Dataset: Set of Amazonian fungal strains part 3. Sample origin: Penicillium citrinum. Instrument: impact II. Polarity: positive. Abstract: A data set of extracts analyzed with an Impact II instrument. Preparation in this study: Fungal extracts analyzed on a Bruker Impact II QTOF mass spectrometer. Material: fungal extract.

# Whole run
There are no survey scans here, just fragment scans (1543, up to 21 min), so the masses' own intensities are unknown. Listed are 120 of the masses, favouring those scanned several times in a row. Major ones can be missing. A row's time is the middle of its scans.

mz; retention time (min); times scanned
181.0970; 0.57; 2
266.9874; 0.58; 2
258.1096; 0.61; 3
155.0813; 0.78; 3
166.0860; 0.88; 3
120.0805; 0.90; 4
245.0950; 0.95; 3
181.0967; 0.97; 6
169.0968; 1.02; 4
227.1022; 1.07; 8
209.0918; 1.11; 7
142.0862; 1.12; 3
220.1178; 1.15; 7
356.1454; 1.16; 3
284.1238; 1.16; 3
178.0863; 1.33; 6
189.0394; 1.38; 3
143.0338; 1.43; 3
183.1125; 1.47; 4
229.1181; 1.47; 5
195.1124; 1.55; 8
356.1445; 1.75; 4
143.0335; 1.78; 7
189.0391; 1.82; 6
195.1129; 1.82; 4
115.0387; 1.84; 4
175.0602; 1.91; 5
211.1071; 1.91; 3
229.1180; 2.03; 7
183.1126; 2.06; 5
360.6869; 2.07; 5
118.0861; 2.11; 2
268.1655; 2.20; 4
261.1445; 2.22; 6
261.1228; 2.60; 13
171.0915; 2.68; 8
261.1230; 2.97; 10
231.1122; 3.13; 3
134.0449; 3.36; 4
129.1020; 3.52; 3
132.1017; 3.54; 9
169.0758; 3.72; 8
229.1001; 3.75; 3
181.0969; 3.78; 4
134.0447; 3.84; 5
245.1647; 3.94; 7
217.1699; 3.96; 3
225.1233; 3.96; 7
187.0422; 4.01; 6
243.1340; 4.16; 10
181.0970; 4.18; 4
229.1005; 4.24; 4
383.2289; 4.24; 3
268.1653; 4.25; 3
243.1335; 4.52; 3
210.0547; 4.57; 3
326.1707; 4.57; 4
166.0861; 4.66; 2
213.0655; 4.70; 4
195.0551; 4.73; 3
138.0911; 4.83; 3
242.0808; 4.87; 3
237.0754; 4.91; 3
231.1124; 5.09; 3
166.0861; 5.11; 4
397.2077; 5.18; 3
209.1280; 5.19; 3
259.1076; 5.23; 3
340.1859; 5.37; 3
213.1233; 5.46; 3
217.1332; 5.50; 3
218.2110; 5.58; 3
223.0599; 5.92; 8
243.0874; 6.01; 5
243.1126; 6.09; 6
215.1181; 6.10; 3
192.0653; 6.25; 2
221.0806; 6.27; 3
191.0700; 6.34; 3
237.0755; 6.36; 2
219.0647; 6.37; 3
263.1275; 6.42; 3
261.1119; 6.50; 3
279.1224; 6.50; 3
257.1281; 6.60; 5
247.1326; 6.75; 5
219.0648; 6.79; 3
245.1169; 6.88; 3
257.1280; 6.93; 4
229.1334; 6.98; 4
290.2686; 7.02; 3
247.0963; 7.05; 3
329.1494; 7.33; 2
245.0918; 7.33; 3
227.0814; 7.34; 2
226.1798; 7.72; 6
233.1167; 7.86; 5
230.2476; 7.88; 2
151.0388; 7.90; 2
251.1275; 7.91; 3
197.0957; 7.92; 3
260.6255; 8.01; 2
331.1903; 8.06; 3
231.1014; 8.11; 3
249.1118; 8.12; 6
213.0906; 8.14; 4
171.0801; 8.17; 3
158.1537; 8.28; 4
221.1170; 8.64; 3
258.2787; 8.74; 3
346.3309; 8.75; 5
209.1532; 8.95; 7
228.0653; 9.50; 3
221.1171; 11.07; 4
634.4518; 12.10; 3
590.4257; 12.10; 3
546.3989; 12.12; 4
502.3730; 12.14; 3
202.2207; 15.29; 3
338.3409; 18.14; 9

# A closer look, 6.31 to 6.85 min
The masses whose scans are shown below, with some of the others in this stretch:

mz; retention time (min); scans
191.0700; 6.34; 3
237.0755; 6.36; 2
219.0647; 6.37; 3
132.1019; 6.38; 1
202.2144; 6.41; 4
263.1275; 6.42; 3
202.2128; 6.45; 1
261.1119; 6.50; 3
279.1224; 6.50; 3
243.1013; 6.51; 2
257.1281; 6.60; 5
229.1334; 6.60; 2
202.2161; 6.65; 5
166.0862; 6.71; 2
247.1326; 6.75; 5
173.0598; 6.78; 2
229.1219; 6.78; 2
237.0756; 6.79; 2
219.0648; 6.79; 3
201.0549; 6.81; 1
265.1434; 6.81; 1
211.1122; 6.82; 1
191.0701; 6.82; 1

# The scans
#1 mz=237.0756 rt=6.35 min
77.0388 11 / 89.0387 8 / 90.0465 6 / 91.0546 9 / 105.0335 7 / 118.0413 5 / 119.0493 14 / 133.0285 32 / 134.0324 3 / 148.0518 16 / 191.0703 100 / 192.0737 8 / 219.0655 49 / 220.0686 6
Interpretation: Ion C12H13O5+, likely [M+H]+ of C12H12O5; structure open. Estimated probability 0.99.
Fragment ions: m/z 77.0388 C6H5+; m/z 89.0387 C7H5+; m/z 91.0546 C7H7+; m/z 105.0335 C7H5O+; m/z 119.0493 C8H7O+; m/z 133.0285 C8H5O2+; m/z 148.0518 C9H8O2+•; m/z 191.0703 C11H11O3+ loss of CH2O2; m/z 219.0655 C12H11O4+ loss of H2O

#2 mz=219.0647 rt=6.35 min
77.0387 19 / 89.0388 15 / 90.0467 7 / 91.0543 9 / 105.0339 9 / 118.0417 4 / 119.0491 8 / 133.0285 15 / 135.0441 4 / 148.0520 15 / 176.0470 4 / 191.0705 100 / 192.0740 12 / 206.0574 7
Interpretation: Appears at about the same time as scan 1, and together they fit one molecule, C12H12O5, as [M+H]+ there and [M+H-H2O]+ here. That would make the ion C12H11O4+.
Fragment ions: m/z 77.0387 C6H5+; m/z 89.0388 C7H5+; m/z 91.0543 C7H7+; m/z 105.0339 C7H5O+; m/z 119.0491 C8H7O+; m/z 133.0285 C8H5O2+ loss of C4H6O2; m/z 148.0520 C9H8O2+•; m/z 191.0705 C11H11O3+ loss of CO

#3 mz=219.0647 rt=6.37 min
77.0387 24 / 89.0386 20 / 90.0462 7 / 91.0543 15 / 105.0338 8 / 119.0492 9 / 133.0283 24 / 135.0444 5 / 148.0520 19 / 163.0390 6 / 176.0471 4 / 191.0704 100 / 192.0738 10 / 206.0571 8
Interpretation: Elutes with scan 1, and together they fit one molecule, C12H12O5, as [M+H]+ there and [M+H-H2O]+ here. The ion is then C12H11O4+.
Fragment ions: m/z 77.0387 C6H5+; m/z 89.0386 C7H5+; m/z 91.0543 C7H7+; m/z 105.0338 C7H5O+; m/z 119.0492 C8H7O+; m/z 133.0283 C8H5O2+ loss of C4H6O2; m/z 135.0444 C8H7O2+ loss of C4H4O2; m/z 148.0520 C9H8O2+•; m/z 163.0390 C9H7O3+ loss of C3H4O; m/z 191.0704 C11H11O3+ loss of CO

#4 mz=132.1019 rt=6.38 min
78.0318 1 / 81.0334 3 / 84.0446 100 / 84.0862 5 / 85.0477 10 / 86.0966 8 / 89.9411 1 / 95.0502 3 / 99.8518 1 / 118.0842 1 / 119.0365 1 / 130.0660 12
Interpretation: Fragments with one fitting formula: 86.0966 C5H12N+. Candidate ion formulas, none certain: C6H14NO2+ 0.42.

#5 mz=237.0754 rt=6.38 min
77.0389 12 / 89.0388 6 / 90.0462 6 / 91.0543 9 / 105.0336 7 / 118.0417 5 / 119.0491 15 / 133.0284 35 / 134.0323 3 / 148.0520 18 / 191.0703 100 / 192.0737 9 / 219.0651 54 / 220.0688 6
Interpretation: Ion C12H13O5+, likely [M+H]+ of C12H12O5; structure open. Estimated probability 0.99.
Fragment ions: m/z 77.0389 C6H5+; m/z 89.0388 C7H5+; m/z 91.0543 C7H7+; m/z 105.0336 C7H5O+; m/z 119.0491 C8H7O+; m/z 133.0284 C8H5O2+; m/z 148.0520 C9H8O2+•; m/z 191.0703 C11H11O3+ loss of CH2O2; m/z 219.0651 C12H11O4+ loss of H2O

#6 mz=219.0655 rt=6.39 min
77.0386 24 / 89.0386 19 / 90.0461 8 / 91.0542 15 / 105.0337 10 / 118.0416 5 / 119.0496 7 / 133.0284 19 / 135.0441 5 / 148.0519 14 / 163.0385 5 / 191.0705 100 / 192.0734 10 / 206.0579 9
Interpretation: Comes out with scan 1, and together they fit one molecule, C12H12O5, as [M+H]+ there and [M+H-H2O]+ here. That would make the ion C12H11O4+.
Fragment ions: m/z 77.0386 C6H5+; m/z 89.0386 C7H5+; m/z 91.0542 C7H7+; m/z 105.0337 C7H5O+; m/z 119.0496 C8H7O+; m/z 133.0284 C8H5O2+ loss of C4H6O2; m/z 135.0441 C8H7O2+ loss of C4H4O2; m/z 148.0519 C9H8O2+•; m/z 163.0385 C9H7O3+ loss of C3H4O; m/z 191.0705 C11H11O3+ loss of CO

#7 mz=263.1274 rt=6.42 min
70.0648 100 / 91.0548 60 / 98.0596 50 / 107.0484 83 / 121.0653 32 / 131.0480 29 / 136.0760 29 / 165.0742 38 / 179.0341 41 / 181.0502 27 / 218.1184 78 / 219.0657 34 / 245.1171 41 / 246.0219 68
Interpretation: Neutral losses: H2O to 245.1171. Fragments with one fitting formula: 121.0653 C8H9O+, 91.0548 C7H7+, 70.0648 C4H8N+.

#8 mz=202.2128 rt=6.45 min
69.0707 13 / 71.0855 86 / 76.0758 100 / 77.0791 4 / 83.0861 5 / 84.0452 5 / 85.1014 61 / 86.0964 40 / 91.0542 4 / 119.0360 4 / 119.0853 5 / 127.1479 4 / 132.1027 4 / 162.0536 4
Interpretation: Unassigned.

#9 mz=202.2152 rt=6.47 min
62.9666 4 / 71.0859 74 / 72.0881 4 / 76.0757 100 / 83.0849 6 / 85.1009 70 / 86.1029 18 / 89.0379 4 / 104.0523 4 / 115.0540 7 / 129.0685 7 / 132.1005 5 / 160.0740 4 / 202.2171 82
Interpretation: Ion C12H28NO+, likely [M+H]+ of C12H27NO; structure open. Estimated probability 0.96.
Fragment ions: m/z 71.0859 C5H11+; m/z 76.0757 C3H10NO+; m/z 83.0849 C6H11+; m/z 85.1009 C6H13+; m/z 202.2171 precursor

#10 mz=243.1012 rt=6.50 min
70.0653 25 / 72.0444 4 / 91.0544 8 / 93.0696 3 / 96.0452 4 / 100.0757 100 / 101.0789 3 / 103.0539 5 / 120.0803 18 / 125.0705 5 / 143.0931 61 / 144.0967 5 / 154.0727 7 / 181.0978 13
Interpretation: Fragments with one fitting formula: 120.0803 C8H10N+, 103.0539 C8H7+, 91.0544 C7H7+, 70.0653 C4H8N+.

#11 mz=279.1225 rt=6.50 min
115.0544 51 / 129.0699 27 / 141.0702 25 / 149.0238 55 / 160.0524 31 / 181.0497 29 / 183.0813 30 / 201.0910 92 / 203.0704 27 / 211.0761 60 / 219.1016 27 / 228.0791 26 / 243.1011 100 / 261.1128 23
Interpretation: Level 4: C15H18O5 | [M+H]+.
Fragment ions: m/z 115.0544 C9H7+; m/z 129.0699 C10H9+; m/z 141.0702 C11H9+; m/z 149.0238 C8H5O3+; m/z 160.0524 C10H8O2+•; m/z 181.0497 C9H9O4+ loss of C6H10O; m/z 183.0813 C13H11O+; m/z 201.0910 C13H13O2+ loss of C2H6O3; m/z 203.0704 C12H11O3+ loss of C3H8O2; m/z 211.0761 C14H11O2+; m/z 219.1016 C13H15O3+ loss of C2H4O2; m/z 228.0791 C14H12O3+•; m/z 243.1011 C15H15O3+ loss of 2 H2O; m/z 261.1128 C15H17O4+ loss of H2O

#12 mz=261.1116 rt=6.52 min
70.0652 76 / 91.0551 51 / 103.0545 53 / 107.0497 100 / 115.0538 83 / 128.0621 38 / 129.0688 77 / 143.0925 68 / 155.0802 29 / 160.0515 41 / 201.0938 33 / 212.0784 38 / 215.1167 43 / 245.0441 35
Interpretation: Neutral losses: C6H10O4 to 115.0538. Fragments with one fitting formula: 143.0925 C5H11N4O+, 115.0538 C9H7+, 107.0497 C7H7O+, 103.0545 C8H7+, 91.0551 C7H7+, 70.0652 C4H8N+.

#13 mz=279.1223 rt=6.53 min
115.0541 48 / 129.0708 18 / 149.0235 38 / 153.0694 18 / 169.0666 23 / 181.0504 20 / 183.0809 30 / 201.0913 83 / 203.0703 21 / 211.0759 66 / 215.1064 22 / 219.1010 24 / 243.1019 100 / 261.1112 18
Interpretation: [M+H]+ of C15H18O5; a weak lead is Penicimarin M, COc1ccc2c(c1O)C(=O)OC(CCCC(C)=O)C2 or something close to it. Estimated probability 0.50. Class: Benzopyrans.
Fragment ions: m/z 115.0541 C9H7+; m/z 129.0708 C10H9+; m/z 149.0235 C8H5O3+; m/z 153.0694 C12H9+; m/z 181.0504 C9H9O4+ loss of C6H10O; m/z 183.0809 C13H11O+; m/z 201.0913 C13H13O2+ loss of C2H6O3; m/z 203.0703 C12H11O3+ loss of C3H8O2; m/z 211.0759 C14H11O2+; m/z 215.1064 C14H15O2+ loss of CH2O2 + H2O; m/z 219.1010 C13H15O3+ loss of C2H4O2; m/z 243.1019 C15H15O3+ loss of 2 H2O; m/z 261.1112 C15H17O4+ loss of H2O
Candidates for C15H18O5 [M+H]+, with the chance of each: Penicimarin M, COc1ccc2c(c1O)C(=O)OC(CCCC(C)=O)C2: 0.07; Peniciisocoumarin D, COc1c(O)ccc2c1C(=O)OC(CCCC(C)=O)C2: 0.03; something else: 0.90

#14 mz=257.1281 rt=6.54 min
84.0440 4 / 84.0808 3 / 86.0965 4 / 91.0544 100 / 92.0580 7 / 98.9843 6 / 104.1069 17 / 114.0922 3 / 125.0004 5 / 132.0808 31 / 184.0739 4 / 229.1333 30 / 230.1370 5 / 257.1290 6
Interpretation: Ion formula C15H17N2O2+; adduct and structure open. Estimated probability 1.00.
Fragment ions: m/z 84.0440 C4H6NO+; m/z 86.0965 C5H12N+; m/z 91.0544 C7H7+; m/z 132.0808 C9H10N+; m/z 229.1333 C14H17N2O+ loss of CO; m/z 257.1290 precursor

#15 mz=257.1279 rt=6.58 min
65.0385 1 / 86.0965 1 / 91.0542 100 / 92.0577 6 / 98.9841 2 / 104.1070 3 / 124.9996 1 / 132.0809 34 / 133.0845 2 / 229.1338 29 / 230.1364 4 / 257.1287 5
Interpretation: Ion formula C15H17N2O2+; adduct and structure open. Estimated probability 1.00.
Fragment ions: m/z 91.0542 C7H7+; m/z 132.0809 C9H10N+; m/z 229.1338 C14H17N2O+ loss of CO; m/z 257.1287 precursor

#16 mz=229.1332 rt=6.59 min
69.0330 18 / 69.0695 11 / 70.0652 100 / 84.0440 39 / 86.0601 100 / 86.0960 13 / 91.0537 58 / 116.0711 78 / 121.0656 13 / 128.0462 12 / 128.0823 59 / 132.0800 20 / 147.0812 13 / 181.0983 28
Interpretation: Ion C14H17N2O+, likely [M+H]+ of C14H16N2O; structure open. This scan alone may not settle the call. Estimated probability 0.74.
Fragment ions: m/z 69.0330 C4H5O+; m/z 69.0695 C5H9+; m/z 70.0652 C4H8N+; m/z 84.0440 C4H6NO+; m/z 86.0601 C4H8NO+; m/z 86.0960 C5H12N+; m/z 91.0537 C7H7+; m/z 121.0656 C8H9O+; m/z 132.0800 C9H10N+ loss of C5H7NO; m/z 147.0812 C10H11O+ loss of C4H6N2

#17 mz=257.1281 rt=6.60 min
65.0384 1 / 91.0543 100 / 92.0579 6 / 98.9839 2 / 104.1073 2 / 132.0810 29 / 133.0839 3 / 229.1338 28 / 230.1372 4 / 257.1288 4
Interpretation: Ion formula C15H17N2O2+; adduct and structure open. Estimated probability 1.00.
Fragment ions: m/z 91.0543 C7H7+; m/z 132.0810 C9H10N+; m/z 229.1338 C14H17N2O+ loss of CO; m/z 257.1288 precursor

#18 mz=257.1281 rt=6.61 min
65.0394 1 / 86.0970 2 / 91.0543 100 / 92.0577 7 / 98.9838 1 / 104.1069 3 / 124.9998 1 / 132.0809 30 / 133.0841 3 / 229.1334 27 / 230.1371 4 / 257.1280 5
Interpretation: Ion formula C15H17N2O2+; adduct and structure open. Estimated probability 1.00.
Fragment ions: m/z 91.0543 C7H7+; m/z 132.0809 C9H10N+; m/z 229.1334 C14H17N2O+ loss of CO; m/z 257.1280 precursor

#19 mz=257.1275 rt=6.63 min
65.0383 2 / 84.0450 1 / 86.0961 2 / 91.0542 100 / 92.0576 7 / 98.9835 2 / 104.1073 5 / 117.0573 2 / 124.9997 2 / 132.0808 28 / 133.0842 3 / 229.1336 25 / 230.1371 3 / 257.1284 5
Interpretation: Ion formula C15H17N2O2+; adduct and structure open. Estimated probability 1.00.
Fragment ions: m/z 91.0542 C7H7+; m/z 132.0808 C9H10N+; m/z 229.1336 C14H17N2O+ loss of CO; m/z 257.1284 precursor

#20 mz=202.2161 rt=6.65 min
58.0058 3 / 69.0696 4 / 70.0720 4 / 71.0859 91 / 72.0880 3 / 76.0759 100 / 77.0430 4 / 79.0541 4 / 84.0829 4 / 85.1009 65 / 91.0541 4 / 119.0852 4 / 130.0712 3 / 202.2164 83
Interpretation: Ion C12H28NO+, likely [M+H]+ of C12H27NO; structure open. Estimated probability 0.85.
Fragment ions: m/z 69.0696 C5H9+; m/z 71.0859 C5H11+; m/z 76.0759 C3H10NO+; m/z 85.1009 C6H13+; m/z 202.2164 precursor

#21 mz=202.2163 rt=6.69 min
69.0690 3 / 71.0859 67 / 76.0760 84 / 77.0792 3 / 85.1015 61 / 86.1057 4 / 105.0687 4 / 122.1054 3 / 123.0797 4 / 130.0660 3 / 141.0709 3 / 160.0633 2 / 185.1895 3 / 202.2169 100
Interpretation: Ion C12H28NO+, likely [M+H]+ of C12H27NO; structure open. Estimated probability 0.96.
Fragment ions: m/z 71.0859 C5H11+; m/z 76.0760 C3H10NO+; m/z 85.1015 C6H13+; m/z 185.1895 C12H25O+ loss of NH3; m/z 202.2169 precursor

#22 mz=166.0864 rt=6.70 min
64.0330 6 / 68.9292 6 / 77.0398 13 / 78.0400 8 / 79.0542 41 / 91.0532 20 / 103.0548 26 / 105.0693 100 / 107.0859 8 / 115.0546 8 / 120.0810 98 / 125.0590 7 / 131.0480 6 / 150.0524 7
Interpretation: Ion C9H12NO2+, likely [M+H]+ of C9H11NO2; structure open. Estimated probability 0.85.
Fragment ions: m/z 79.0542 C6H7+ loss of C3H5NO2; m/z 91.0532 C7H7+ loss of C2H5NO2; m/z 103.0548 C8H7+ loss of CH5NO2; m/z 105.0693 C8H9+ loss of CH3NO2; m/z 107.0859 C8H11+ loss of CHNO2; m/z 120.0810 C8H10N+ loss of CH2O2; m/z 125.0590 C7H9O2+ loss of C2H3N
Candidates for C9H11NO2 [M+H]+, with the chance of each: Phenylalanine, NC(Cc1ccccc1)C(=O)O: 0.16; O=C1CC2C(C=CC23CC3)N1O: 0.04; something else: 0.80

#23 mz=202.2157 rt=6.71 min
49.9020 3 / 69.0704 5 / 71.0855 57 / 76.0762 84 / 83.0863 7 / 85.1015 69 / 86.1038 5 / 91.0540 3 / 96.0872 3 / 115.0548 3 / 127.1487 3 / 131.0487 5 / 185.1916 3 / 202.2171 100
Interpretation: Ion C12H28NO+, likely [M+H]+ of C12H27NO; structure open. Estimated probability 0.96.
Fragment ions: m/z 69.0704 C5H9+; m/z 71.0855 C5H11+; m/z 76.0762 C3H10NO+; m/z 83.0863 C6H11+; m/z 85.1015 C6H13+; m/z 127.1487 C9H19+ loss of C3H9NO; m/z 202.2171 precursor

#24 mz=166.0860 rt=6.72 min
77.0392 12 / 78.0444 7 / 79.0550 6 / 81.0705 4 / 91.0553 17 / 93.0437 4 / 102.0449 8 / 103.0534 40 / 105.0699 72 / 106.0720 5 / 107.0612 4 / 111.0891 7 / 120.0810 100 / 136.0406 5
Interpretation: [M+H]+ of C9H11NO2; best candidate, uncertain: Phenylalanine, NC(Cc1ccccc1)C(=O)O. Estimated probability 0.63.
Fragment ions: m/z 77.0392 C6H5+ loss of C3H7NO2; m/z 79.0550 C6H7+ loss of C3H5NO2; m/z 81.0705 C6H9+ loss of C3H3NO2; m/z 103.0534 C8H7+ loss of CH5NO2; m/z 105.0699 C8H9+ loss of CH3NO2; m/z 120.0810 C8H10N+ loss of CH2O2
Candidates for C9H11NO2 [M+H]+, with the chance of each: Phenylalanine, NC(Cc1ccccc1)C(=O)O: 0.63; something else: 0.37

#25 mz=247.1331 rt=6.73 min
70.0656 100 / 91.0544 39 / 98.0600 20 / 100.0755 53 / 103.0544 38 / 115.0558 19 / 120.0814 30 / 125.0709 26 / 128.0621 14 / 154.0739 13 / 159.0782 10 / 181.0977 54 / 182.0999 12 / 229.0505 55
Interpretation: Fragments with one fitting formula: 103.0544 C8H7+, 91.0544 C7H7+, 70.0656 C4H8N+.

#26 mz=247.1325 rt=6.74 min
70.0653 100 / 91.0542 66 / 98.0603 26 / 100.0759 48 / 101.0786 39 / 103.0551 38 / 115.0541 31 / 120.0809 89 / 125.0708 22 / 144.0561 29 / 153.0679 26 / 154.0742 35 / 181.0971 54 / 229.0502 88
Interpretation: Fragments with one fitting formula: 115.0541 C9H7+, 103.0551 C8H7+, 91.0542 C7H7+, 70.0653 C4H8N+.

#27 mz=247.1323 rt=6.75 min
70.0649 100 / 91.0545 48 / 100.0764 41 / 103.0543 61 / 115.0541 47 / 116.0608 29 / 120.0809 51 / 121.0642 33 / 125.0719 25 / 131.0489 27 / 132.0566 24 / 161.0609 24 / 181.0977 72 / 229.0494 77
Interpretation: Fragments with one fitting formula: 125.0719 C6H9N2O+, 115.0541 C9H7+, 103.0543 C8H7+, 100.0764 C5H10NO+, 91.0545 C7H7+, 70.0649 C4H8N+.

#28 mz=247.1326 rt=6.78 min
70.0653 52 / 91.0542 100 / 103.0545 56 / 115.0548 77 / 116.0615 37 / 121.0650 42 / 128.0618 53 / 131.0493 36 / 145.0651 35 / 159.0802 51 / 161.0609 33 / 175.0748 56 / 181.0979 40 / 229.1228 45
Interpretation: Neutral losses: H2O to 229.1228. Fragments with one fitting formula: 115.0548 C9H7+, 103.0545 C8H7+, 91.0542 C7H7+, 70.0653 C4H8N+.

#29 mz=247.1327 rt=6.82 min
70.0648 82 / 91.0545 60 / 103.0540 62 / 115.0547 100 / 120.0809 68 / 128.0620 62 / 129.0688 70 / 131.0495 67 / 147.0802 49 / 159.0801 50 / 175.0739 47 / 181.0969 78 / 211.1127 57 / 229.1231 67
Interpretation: Neutral losses: H2O to 229.1231, 2 H2O to 211.1127. Fragments with one fitting formula: 115.0547 C9H7+, 103.0540 C8H7+, 91.0545 C7H7+, 70.0648 C4H8N+.

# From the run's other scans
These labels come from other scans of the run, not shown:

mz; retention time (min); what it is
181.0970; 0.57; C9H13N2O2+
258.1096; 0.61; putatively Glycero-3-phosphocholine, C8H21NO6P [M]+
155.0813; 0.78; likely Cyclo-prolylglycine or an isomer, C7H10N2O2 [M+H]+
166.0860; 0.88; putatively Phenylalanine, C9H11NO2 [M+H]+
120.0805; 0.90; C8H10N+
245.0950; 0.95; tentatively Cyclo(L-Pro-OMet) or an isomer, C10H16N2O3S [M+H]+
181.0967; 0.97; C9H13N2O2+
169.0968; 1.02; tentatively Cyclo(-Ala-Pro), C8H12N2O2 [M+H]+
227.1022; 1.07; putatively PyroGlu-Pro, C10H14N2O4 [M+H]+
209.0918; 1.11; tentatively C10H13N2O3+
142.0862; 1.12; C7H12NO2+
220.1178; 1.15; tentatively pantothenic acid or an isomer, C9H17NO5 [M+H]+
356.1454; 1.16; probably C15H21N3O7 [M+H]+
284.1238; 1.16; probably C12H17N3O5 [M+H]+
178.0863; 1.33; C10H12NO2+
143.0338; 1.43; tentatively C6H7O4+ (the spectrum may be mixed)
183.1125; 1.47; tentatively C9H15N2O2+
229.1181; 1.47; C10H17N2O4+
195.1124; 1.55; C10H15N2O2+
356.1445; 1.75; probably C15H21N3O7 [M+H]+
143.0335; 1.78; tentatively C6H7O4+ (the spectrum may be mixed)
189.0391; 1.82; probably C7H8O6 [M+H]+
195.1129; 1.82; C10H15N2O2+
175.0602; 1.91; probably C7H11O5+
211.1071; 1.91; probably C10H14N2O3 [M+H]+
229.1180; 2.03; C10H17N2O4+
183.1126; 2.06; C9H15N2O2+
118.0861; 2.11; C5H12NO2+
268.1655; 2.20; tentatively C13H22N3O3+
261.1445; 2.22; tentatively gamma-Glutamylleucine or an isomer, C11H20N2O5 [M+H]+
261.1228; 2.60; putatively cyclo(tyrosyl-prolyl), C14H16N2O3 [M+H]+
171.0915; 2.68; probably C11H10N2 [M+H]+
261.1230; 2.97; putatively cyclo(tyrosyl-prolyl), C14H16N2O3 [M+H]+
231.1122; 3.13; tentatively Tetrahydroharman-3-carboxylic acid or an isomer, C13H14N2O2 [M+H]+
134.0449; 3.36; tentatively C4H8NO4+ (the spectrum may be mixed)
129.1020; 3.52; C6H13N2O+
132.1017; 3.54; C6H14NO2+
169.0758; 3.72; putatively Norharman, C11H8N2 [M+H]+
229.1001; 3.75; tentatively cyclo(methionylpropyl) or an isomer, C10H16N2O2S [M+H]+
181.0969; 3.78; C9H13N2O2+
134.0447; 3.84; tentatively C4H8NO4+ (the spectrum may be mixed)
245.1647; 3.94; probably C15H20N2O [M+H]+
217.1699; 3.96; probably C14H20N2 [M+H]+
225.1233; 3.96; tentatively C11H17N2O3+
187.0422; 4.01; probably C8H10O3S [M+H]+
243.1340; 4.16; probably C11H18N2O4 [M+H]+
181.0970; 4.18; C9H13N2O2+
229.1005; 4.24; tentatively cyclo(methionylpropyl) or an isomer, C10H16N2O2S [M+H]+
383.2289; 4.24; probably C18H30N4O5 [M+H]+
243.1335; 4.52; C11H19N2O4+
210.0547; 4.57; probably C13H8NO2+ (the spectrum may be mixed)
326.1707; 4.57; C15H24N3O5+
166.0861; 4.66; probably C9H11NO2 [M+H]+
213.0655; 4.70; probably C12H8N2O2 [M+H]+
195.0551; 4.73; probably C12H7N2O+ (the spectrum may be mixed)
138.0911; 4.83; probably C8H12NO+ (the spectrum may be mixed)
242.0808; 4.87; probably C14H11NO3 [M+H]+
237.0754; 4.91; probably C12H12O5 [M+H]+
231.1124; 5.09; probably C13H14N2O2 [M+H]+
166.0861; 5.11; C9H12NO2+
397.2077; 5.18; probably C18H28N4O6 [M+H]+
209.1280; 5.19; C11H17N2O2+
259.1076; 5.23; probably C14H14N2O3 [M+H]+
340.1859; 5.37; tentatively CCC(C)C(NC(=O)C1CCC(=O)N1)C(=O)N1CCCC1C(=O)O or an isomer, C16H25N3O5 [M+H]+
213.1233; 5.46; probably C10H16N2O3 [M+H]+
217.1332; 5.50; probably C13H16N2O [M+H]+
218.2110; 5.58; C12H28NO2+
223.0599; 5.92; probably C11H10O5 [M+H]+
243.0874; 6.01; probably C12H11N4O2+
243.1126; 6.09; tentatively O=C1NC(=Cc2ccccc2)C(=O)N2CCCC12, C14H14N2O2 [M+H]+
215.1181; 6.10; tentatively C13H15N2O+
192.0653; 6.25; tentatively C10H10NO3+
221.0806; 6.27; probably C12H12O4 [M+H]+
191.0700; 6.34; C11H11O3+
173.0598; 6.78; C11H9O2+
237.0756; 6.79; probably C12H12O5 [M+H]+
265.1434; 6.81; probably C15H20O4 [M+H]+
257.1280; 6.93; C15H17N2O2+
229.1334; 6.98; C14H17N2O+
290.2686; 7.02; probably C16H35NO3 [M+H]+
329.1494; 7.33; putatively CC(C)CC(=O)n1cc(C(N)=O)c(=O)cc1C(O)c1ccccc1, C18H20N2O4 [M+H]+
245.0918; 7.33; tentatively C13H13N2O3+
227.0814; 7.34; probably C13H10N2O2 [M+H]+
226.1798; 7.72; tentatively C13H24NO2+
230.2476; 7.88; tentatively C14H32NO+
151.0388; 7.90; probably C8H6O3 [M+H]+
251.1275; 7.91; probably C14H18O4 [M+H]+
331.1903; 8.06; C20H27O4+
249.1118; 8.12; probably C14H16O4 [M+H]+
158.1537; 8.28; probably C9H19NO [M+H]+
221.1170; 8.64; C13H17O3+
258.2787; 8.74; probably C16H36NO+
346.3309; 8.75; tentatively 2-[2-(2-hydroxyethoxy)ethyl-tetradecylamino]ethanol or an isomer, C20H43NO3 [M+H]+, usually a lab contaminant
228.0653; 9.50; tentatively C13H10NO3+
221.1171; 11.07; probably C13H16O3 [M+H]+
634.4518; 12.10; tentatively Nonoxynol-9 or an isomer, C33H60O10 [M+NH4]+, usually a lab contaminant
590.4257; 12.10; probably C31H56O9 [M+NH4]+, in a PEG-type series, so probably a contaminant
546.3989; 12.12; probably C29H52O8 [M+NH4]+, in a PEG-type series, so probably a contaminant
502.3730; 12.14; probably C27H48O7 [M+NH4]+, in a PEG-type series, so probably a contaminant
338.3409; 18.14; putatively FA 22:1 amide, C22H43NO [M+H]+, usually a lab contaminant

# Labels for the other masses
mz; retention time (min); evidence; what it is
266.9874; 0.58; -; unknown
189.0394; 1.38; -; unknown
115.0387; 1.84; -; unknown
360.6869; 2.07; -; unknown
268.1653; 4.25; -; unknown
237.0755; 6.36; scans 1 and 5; probably C12H12O5 [M+H]+
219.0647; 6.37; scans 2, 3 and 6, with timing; probably [M+H-H2O]+ of the molecule that gives 237.0755 (C12H12O5)
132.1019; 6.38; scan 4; unknown
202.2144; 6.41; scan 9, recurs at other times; probably C12H27NO [M+H]+ (perhaps background, or a peak's tail)
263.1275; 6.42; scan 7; unknown
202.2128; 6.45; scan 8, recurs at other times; unknown (perhaps background, or a peak's tail)
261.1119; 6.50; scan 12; unknown
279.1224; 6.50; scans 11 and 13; tentatively Penicimarin M or an isomer, C15H18O5 [M+H]+
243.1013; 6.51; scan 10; unknown
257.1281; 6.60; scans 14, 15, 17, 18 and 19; C15H17N2O2+
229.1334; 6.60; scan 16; probably C14H16N2O [M+H]+
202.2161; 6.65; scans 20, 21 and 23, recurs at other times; probably C12H27NO [M+H]+ (perhaps background, or a peak's tail)
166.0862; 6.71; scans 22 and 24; tentatively Phenylalanine, C9H11NO2 [M+H]+
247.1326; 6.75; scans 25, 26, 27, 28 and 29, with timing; probably [M+H-H2O]+ of the molecule that gives 265.1434 (C15H20O4)
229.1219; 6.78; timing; probably [M+H-2H2O]+ of the molecule that gives 265.1434 (C15H20O4)
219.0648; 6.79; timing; probably [M+H-H2O]+ of the molecule that gives 237.0756 (C12H12O5)
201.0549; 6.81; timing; probably [M+H-2H2O]+ of the molecule that gives 237.0756 (C12H12O5)
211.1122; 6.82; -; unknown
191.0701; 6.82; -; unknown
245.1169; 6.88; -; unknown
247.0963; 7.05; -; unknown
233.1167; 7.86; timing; probably [M+H-H2O]+ of the molecule that gives 251.1275 (C14H18O4)
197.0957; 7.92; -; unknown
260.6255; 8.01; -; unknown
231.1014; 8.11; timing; probably [M+H-H2O]+ of the molecule that gives 249.1118 (C14H16O4)
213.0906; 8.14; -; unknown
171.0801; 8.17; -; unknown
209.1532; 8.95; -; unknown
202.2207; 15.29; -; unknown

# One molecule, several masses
- At 6.36 min, 2 masses probably come from one molecule, C12H12O5: 237.0755 [M+H]+ and 219.0647 [M+H-H2O]+.
- At 6.79 min, 3 masses probably come from one molecule, C12H12O5: 237.0756 [M+H]+, 219.0648 [M+H-H2O]+ and 201.0549 [M+H-2H2O]+.
- At 6.81 min, 3 masses probably come from one molecule, C15H20O4: 265.1434 [M+H]+, 247.1326 [M+H-H2O]+ and 229.1219 [M+H-2H2O]+.
- At 7.91 min, 2 masses probably come from one molecule, C14H18O4: 251.1275 [M+H]+ and 233.1167 [M+H-H2O]+.
- At 8.12 min, 2 masses probably come from one molecule, C14H16O4: 249.1118 [M+H]+ and 231.1014 [M+H-H2O]+.